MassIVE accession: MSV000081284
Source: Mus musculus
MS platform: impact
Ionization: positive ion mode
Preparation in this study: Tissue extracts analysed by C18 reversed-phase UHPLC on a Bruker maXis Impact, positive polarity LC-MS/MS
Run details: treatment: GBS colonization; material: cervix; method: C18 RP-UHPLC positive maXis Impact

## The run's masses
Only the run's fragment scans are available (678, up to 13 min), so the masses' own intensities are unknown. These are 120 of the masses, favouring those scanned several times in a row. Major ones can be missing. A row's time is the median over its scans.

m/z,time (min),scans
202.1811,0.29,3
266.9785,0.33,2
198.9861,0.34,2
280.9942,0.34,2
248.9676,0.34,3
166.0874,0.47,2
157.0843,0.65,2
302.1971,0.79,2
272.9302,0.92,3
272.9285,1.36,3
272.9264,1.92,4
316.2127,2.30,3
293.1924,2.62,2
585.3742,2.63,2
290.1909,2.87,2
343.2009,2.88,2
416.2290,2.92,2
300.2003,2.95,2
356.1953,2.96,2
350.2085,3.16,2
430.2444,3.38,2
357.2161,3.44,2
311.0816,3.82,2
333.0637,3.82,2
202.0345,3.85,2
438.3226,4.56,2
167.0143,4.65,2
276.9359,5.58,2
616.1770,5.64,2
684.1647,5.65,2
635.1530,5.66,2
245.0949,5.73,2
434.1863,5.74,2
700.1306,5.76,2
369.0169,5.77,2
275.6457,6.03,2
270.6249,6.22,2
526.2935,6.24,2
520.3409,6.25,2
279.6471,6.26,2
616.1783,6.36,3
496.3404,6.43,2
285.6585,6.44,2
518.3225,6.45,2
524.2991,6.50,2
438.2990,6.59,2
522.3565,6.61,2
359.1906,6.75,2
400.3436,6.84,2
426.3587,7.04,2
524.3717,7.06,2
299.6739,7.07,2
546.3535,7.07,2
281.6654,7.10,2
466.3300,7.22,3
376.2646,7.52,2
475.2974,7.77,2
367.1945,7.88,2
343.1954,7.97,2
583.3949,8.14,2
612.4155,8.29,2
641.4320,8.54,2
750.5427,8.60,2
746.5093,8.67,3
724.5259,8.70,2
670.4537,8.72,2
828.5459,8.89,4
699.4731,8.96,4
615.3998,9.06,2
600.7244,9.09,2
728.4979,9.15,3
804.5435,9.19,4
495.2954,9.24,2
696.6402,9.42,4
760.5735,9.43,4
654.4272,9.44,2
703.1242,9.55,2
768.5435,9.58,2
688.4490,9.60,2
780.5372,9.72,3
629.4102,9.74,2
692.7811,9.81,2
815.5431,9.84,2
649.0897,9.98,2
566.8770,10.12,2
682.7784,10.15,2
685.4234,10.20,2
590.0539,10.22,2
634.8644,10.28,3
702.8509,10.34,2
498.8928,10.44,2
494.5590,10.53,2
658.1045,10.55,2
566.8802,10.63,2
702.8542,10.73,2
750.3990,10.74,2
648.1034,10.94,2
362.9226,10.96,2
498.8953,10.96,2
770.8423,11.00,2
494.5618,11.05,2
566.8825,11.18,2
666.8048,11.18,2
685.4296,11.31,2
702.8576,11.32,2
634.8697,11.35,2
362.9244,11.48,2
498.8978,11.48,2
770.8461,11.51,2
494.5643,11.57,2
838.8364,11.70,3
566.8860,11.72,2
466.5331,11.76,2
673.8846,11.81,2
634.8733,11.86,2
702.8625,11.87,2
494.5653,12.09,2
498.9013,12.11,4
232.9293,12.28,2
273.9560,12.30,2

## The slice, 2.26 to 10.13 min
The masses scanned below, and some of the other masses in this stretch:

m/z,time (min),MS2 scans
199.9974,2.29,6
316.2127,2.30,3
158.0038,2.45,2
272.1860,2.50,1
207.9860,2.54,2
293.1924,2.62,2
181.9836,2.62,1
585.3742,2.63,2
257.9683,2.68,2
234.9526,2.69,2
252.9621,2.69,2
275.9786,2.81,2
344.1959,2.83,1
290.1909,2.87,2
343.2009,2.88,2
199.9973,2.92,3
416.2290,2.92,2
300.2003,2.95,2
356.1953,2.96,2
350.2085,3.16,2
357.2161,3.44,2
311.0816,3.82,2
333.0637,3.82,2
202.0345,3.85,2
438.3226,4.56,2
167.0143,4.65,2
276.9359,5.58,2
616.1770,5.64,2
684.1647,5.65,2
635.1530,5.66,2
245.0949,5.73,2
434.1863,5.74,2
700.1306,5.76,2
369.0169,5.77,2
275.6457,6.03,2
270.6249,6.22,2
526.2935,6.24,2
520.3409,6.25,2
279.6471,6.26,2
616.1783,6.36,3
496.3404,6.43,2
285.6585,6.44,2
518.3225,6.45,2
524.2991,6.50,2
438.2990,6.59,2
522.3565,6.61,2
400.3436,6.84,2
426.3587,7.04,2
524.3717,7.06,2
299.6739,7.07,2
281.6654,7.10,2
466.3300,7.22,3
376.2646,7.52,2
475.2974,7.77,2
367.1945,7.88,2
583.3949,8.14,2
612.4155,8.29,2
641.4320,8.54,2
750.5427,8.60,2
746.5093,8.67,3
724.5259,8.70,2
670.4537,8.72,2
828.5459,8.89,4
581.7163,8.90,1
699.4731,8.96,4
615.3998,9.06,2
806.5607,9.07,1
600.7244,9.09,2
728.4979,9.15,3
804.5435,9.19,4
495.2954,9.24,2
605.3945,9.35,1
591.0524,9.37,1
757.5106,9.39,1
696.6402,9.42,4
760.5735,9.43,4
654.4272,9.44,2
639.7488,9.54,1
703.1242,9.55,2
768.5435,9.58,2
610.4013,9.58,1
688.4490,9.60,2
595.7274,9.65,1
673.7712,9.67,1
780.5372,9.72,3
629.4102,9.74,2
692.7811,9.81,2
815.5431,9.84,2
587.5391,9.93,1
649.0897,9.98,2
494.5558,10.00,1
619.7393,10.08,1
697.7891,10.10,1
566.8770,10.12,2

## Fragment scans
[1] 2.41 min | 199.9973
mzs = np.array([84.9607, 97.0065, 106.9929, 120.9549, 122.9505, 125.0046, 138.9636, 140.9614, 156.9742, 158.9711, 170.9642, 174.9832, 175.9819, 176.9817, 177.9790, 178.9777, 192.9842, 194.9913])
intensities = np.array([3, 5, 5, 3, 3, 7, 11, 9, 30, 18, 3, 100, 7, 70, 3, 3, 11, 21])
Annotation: Likely inorganic or metal-containing ion.

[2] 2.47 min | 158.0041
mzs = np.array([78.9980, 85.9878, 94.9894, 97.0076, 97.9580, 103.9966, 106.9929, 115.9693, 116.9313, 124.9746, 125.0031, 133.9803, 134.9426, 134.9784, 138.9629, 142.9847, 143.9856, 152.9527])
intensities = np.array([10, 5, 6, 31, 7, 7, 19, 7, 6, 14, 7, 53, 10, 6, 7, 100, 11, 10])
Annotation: Likely inorganic or metal-containing ion.

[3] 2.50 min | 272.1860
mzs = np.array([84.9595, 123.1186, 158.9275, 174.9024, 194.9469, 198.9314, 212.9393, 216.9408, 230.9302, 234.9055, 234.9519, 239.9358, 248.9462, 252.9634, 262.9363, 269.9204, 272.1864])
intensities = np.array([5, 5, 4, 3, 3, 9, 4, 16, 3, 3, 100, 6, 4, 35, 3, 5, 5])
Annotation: Likely inorganic or metal-containing ion.

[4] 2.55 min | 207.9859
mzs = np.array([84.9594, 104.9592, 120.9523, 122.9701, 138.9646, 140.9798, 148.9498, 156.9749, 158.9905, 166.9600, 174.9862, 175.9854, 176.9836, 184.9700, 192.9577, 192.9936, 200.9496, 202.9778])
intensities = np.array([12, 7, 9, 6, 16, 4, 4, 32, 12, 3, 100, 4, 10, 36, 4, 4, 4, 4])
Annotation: Likely inorganic or metal-containing ion.

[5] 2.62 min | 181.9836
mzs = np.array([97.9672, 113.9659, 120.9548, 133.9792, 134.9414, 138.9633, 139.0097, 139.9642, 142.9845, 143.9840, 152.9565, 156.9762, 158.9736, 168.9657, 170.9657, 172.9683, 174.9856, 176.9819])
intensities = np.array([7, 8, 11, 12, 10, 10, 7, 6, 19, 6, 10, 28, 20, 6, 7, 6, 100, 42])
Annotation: Likely inorganic or metal-containing ion.

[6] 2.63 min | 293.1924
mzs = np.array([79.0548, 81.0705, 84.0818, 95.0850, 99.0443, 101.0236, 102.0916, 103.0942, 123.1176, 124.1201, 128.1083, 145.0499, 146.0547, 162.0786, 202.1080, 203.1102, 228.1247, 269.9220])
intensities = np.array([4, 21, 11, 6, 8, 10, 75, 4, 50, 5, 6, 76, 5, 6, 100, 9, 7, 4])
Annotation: No confident match or formula.

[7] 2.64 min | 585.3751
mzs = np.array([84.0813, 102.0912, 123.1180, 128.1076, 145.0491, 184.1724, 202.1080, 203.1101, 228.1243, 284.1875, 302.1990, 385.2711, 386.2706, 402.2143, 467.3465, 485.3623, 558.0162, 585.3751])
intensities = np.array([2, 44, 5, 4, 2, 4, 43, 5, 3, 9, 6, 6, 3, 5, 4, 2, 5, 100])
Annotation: Ion C30H53N2O9+, likely [M+H]+ of C30H52N2O9; structure open.
Peak formulas, by exact mass:
- m/z 84.0813 C5H10N+
- m/z 102.0912 C5H12NO+
- m/z 123.1180 C9H15+
- m/z 128.1076 C7H14NO+
- m/z 202.1080 C9H16NO4+
- m/z 228.1243 C11H18NO4+
- m/z 284.1875 C15H26NO4+
- m/z 302.1990 C18H26N2O2+•
- m/z 385.2711 C20H37N2O5+
- m/z 402.2143 C19H32NO8+
- m/z 485.3623 C26H49N2O6+
- m/z 585.3751 C30H53N2O9+ precursor

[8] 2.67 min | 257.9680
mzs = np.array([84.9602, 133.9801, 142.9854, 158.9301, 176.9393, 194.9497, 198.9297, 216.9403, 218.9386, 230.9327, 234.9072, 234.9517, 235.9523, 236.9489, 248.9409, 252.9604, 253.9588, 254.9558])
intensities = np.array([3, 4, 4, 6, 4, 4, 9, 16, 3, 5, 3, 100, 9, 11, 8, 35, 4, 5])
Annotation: Likely inorganic or metal-containing ion.

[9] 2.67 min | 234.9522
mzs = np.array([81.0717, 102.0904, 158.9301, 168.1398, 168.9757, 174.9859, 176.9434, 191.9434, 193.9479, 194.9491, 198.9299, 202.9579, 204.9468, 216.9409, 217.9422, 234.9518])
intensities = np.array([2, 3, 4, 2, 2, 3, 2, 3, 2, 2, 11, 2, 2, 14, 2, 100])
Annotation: Likely inorganic or metal-containing ion.

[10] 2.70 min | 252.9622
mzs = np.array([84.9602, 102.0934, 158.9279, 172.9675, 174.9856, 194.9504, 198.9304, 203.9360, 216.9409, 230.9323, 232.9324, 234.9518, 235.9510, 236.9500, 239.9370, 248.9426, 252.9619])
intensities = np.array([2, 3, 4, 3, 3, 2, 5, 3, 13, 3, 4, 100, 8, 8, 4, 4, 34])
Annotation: Likely inorganic or metal-containing ion.

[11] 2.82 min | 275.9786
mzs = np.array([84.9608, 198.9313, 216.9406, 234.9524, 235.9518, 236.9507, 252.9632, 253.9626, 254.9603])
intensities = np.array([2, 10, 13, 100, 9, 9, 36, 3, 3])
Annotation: Likely inorganic or metal-containing ion.

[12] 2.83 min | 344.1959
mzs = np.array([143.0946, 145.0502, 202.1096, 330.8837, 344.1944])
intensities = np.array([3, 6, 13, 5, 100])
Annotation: Ion formula probably C17H27N3NaO3+. This ion alone may not settle the call.

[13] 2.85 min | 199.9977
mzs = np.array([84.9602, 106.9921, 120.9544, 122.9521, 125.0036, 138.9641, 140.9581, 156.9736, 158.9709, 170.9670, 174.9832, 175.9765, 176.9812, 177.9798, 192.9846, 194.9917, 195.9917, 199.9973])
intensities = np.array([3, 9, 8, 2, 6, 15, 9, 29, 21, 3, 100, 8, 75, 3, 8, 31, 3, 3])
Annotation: Likely inorganic or metal-containing ion.

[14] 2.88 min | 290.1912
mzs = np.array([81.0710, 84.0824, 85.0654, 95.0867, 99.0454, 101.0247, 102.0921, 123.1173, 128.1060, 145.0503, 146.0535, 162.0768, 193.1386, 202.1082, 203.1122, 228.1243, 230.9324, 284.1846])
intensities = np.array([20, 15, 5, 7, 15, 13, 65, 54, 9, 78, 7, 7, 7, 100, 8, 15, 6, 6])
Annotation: Unassigned.

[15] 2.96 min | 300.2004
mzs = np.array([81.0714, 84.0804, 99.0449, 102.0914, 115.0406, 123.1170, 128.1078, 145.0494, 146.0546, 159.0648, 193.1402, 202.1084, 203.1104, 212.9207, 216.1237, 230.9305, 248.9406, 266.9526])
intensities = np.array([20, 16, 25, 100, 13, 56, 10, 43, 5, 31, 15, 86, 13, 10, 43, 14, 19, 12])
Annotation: Likely magnesium adduct ion: MgC12H31NO4Na+.

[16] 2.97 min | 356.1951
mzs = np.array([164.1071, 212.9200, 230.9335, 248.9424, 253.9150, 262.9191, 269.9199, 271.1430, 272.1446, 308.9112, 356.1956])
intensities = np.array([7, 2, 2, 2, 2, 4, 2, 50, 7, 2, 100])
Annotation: Ion C18H27N3NaO3+, likely [M+Na]+ of C18H27N3O3; structure open. This ion alone may not settle the call.
Peak formulas, by exact mass:
- m/z 164.1071 C10H14NO+
- m/z 271.1430 C14H20N2NaO2+ (loss of C4H7NO)
- m/z 356.1956 C18H27N3NaO3+ precursor

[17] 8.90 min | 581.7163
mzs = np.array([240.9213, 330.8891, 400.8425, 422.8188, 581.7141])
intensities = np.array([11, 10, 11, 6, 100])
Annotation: Likely inorganic or metal-containing ion.

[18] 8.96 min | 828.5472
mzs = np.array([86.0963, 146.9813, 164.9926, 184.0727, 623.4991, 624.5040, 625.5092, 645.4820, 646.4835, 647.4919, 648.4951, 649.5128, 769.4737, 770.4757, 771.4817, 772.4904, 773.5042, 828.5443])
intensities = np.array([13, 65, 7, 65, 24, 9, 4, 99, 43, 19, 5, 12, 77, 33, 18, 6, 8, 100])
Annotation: Precursor loses C3H9N to 769.4737.

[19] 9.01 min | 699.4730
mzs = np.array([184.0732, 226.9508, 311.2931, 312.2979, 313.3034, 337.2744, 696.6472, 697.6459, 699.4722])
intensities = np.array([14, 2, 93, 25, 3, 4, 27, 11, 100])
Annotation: Ion formula probably C37H68N2O8P+. This scan alone may not settle the call.

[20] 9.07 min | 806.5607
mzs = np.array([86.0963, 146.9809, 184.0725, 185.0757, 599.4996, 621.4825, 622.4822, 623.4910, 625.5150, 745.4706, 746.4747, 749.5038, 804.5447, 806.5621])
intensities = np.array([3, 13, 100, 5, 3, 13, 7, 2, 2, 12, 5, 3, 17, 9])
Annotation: Ion formula probably C46H79NO8P+. The selected precursor is its M+2 isotope peak.

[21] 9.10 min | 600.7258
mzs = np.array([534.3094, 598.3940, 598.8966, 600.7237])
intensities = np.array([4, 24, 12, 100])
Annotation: Likely inorganic or metal-containing ion. This scan alone may not settle the call.

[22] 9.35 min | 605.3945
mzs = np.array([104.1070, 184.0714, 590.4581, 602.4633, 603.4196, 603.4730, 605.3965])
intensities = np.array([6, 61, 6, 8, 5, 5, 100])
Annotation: Ion formula probably C30H58N2O8P+. This scan alone may not settle the call.

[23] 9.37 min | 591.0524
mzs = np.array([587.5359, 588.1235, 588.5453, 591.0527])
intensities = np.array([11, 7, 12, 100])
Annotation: Likely inorganic or metal-containing ion.

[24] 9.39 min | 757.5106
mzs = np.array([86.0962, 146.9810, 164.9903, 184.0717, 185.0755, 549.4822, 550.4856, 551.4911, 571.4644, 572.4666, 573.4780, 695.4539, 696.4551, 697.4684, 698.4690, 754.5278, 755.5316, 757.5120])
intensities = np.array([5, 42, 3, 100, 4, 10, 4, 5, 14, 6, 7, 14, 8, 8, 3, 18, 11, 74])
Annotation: Ion formula probably C40H74N2O9P+. This scan alone may not settle the call.

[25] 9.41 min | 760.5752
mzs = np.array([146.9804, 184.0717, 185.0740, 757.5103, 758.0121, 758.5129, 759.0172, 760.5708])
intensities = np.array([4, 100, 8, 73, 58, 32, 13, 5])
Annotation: Ion formula probably C42H81NO8P+. The selected precursor is its M+2 isotope peak.

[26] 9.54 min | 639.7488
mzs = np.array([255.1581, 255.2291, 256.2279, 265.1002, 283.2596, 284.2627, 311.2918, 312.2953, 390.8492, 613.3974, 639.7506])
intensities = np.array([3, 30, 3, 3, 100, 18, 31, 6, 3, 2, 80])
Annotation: Likely inorganic or metal-containing ion. This scan alone may not settle the call.

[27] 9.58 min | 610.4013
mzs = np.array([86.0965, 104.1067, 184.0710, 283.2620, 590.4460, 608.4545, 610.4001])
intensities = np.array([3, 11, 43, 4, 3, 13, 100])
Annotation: Ion formula probably C35H58NNaO4P+. This scan alone may not settle the call.

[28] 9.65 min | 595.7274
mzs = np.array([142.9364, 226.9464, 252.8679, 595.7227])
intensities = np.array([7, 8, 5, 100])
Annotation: Likely inorganic or metal-containing ion. This scan alone may not settle the call.

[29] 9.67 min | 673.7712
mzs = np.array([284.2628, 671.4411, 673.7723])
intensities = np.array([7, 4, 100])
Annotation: Likely inorganic or metal-containing ion. This scan alone may not settle the call.

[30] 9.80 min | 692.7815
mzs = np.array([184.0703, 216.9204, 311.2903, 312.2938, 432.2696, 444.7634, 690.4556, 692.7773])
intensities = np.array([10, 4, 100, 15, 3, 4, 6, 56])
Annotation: Likely inorganic or metal-containing ion. This scan alone may not settle the call.

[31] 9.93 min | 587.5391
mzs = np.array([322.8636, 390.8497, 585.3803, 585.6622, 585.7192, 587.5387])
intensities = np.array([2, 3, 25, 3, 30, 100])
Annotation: Likely inorganic or metal-containing ion.

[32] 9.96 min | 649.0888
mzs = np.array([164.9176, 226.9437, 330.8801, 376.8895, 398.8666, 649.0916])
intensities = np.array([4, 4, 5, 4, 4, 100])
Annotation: Likely inorganic or metal-containing ion.

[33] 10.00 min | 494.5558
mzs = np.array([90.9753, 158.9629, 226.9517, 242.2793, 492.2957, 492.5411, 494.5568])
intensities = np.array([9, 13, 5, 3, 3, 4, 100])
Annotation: Likely inorganic or metal-containing ion.

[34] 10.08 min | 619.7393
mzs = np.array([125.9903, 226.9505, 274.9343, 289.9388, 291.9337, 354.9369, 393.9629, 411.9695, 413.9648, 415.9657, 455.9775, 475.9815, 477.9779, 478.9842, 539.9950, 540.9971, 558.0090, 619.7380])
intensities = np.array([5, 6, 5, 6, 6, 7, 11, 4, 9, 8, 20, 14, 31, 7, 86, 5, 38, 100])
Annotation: Likely inorganic or metal-containing ion. This scan alone may not settle the call.

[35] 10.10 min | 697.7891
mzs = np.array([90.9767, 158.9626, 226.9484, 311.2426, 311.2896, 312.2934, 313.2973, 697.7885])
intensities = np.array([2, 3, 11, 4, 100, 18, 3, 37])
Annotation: Likely inorganic or metal-containing ion. This scan alone may not settle the call.

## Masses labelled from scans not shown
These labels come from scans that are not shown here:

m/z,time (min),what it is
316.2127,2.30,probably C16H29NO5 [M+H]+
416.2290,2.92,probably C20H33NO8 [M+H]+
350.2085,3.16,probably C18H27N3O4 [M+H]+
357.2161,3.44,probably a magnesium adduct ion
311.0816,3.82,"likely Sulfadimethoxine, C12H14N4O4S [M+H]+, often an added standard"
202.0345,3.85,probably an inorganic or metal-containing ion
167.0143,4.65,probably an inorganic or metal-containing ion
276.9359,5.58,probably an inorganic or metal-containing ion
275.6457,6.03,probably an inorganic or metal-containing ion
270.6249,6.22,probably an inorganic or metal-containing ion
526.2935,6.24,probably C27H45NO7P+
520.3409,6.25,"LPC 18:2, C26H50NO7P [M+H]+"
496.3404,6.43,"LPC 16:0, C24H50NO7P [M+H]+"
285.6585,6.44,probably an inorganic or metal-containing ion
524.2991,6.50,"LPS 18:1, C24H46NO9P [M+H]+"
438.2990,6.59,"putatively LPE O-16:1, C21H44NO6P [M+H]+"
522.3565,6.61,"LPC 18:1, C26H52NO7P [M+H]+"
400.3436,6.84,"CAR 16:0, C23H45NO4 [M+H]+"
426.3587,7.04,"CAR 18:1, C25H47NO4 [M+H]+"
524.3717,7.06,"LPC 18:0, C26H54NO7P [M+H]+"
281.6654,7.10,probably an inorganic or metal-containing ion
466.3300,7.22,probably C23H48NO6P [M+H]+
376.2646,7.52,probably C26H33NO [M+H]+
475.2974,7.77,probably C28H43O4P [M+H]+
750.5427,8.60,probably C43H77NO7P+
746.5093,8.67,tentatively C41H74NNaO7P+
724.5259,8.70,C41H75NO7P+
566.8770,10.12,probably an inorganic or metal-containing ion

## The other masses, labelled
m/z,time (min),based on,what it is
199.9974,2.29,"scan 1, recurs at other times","probably an inorganic or metal-containing ion (perhaps background, or a peak's tail)"
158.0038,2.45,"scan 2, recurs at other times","probably an inorganic or metal-containing ion (perhaps background, or a peak's tail)"
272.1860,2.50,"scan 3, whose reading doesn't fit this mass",no label
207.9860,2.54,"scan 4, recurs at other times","probably an inorganic or metal-containing ion (perhaps background, or a peak's tail)"
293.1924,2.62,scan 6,no label
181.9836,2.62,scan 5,probably an inorganic or metal-containing ion
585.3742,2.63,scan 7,probably C30H52N2O9 [M+H]+
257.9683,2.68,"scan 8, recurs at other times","probably an inorganic or metal-containing ion (perhaps background, or a peak's tail)"
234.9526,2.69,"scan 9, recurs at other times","probably an inorganic or metal-containing ion (perhaps background, or a peak's tail)"
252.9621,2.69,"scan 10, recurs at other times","probably an inorganic or metal-containing ion (perhaps background, or a peak's tail)"
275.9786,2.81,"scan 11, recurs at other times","probably an inorganic or metal-containing ion (perhaps background, or a peak's tail)"
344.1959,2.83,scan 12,tentatively C17H27N3NaO3+
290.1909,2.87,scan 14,no label
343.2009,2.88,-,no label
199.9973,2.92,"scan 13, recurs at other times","probably an inorganic or metal-containing ion (perhaps background, or a peak's tail)"
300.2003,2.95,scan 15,probably a magnesium adduct ion
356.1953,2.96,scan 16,probably C18H27N3O3 [M+Na]+
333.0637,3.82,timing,"probably [M+Na]+ of the molecule that gives 311.0816 (likely Sulfadimethoxine), often an added standard"
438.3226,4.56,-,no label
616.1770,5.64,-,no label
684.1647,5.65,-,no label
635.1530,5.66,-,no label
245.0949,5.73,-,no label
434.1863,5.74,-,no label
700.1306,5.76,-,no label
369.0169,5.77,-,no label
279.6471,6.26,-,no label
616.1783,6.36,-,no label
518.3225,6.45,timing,probably [M+Na]+ of the molecule that gives 496.3404 (LPC 16:0)
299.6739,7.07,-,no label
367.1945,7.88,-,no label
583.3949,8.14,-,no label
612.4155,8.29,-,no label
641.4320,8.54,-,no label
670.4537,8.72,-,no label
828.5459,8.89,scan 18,no label
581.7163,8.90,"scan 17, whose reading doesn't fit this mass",no label
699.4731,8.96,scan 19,tentatively C37H68N2O8P+
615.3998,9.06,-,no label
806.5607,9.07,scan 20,perhaps an isotope peak of C46H79NO8P+
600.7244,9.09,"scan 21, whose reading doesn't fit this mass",no label
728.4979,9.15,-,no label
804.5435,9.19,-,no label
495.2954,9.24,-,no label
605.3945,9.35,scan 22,tentatively C30H58N2O8P+
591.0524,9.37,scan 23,probably an inorganic or metal-containing ion
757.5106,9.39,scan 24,tentatively C40H74N2O9P+
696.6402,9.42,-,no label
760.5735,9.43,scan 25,perhaps an isotope peak of C42H81NO8P+
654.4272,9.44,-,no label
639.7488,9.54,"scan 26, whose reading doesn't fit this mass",no label
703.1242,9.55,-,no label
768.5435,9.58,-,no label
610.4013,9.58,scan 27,tentatively C35H58NNaO4P+
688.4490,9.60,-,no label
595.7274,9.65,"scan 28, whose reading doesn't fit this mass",no label
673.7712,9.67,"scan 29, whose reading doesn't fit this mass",no label
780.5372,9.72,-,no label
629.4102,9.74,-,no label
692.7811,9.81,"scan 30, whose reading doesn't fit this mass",no label
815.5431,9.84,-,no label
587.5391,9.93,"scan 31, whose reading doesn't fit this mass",no label
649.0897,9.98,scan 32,"probably an inorganic or metal-containing ion, in a PEG-type series, so probably a contaminant"
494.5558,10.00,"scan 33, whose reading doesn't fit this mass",no label
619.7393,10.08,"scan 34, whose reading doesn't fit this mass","probably a PEG-type polymer or detergent, in a series 44.026 Da apart in neutral mass"
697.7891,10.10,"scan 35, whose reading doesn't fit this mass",no label

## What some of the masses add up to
- At 3.82 min, 2 masses probably come from one molecule, likely Sulfadimethoxine (C12H14N4O4S), often an added standard: 311.0816 [M+H]+ and 333.0637 [M+Na]+.
- At 6.43 min, 2 masses probably come from one molecule, LPC 16:0 (C24H50NO7P): 496.3404 [M+H]+ and 518.3225 [M+Na]+.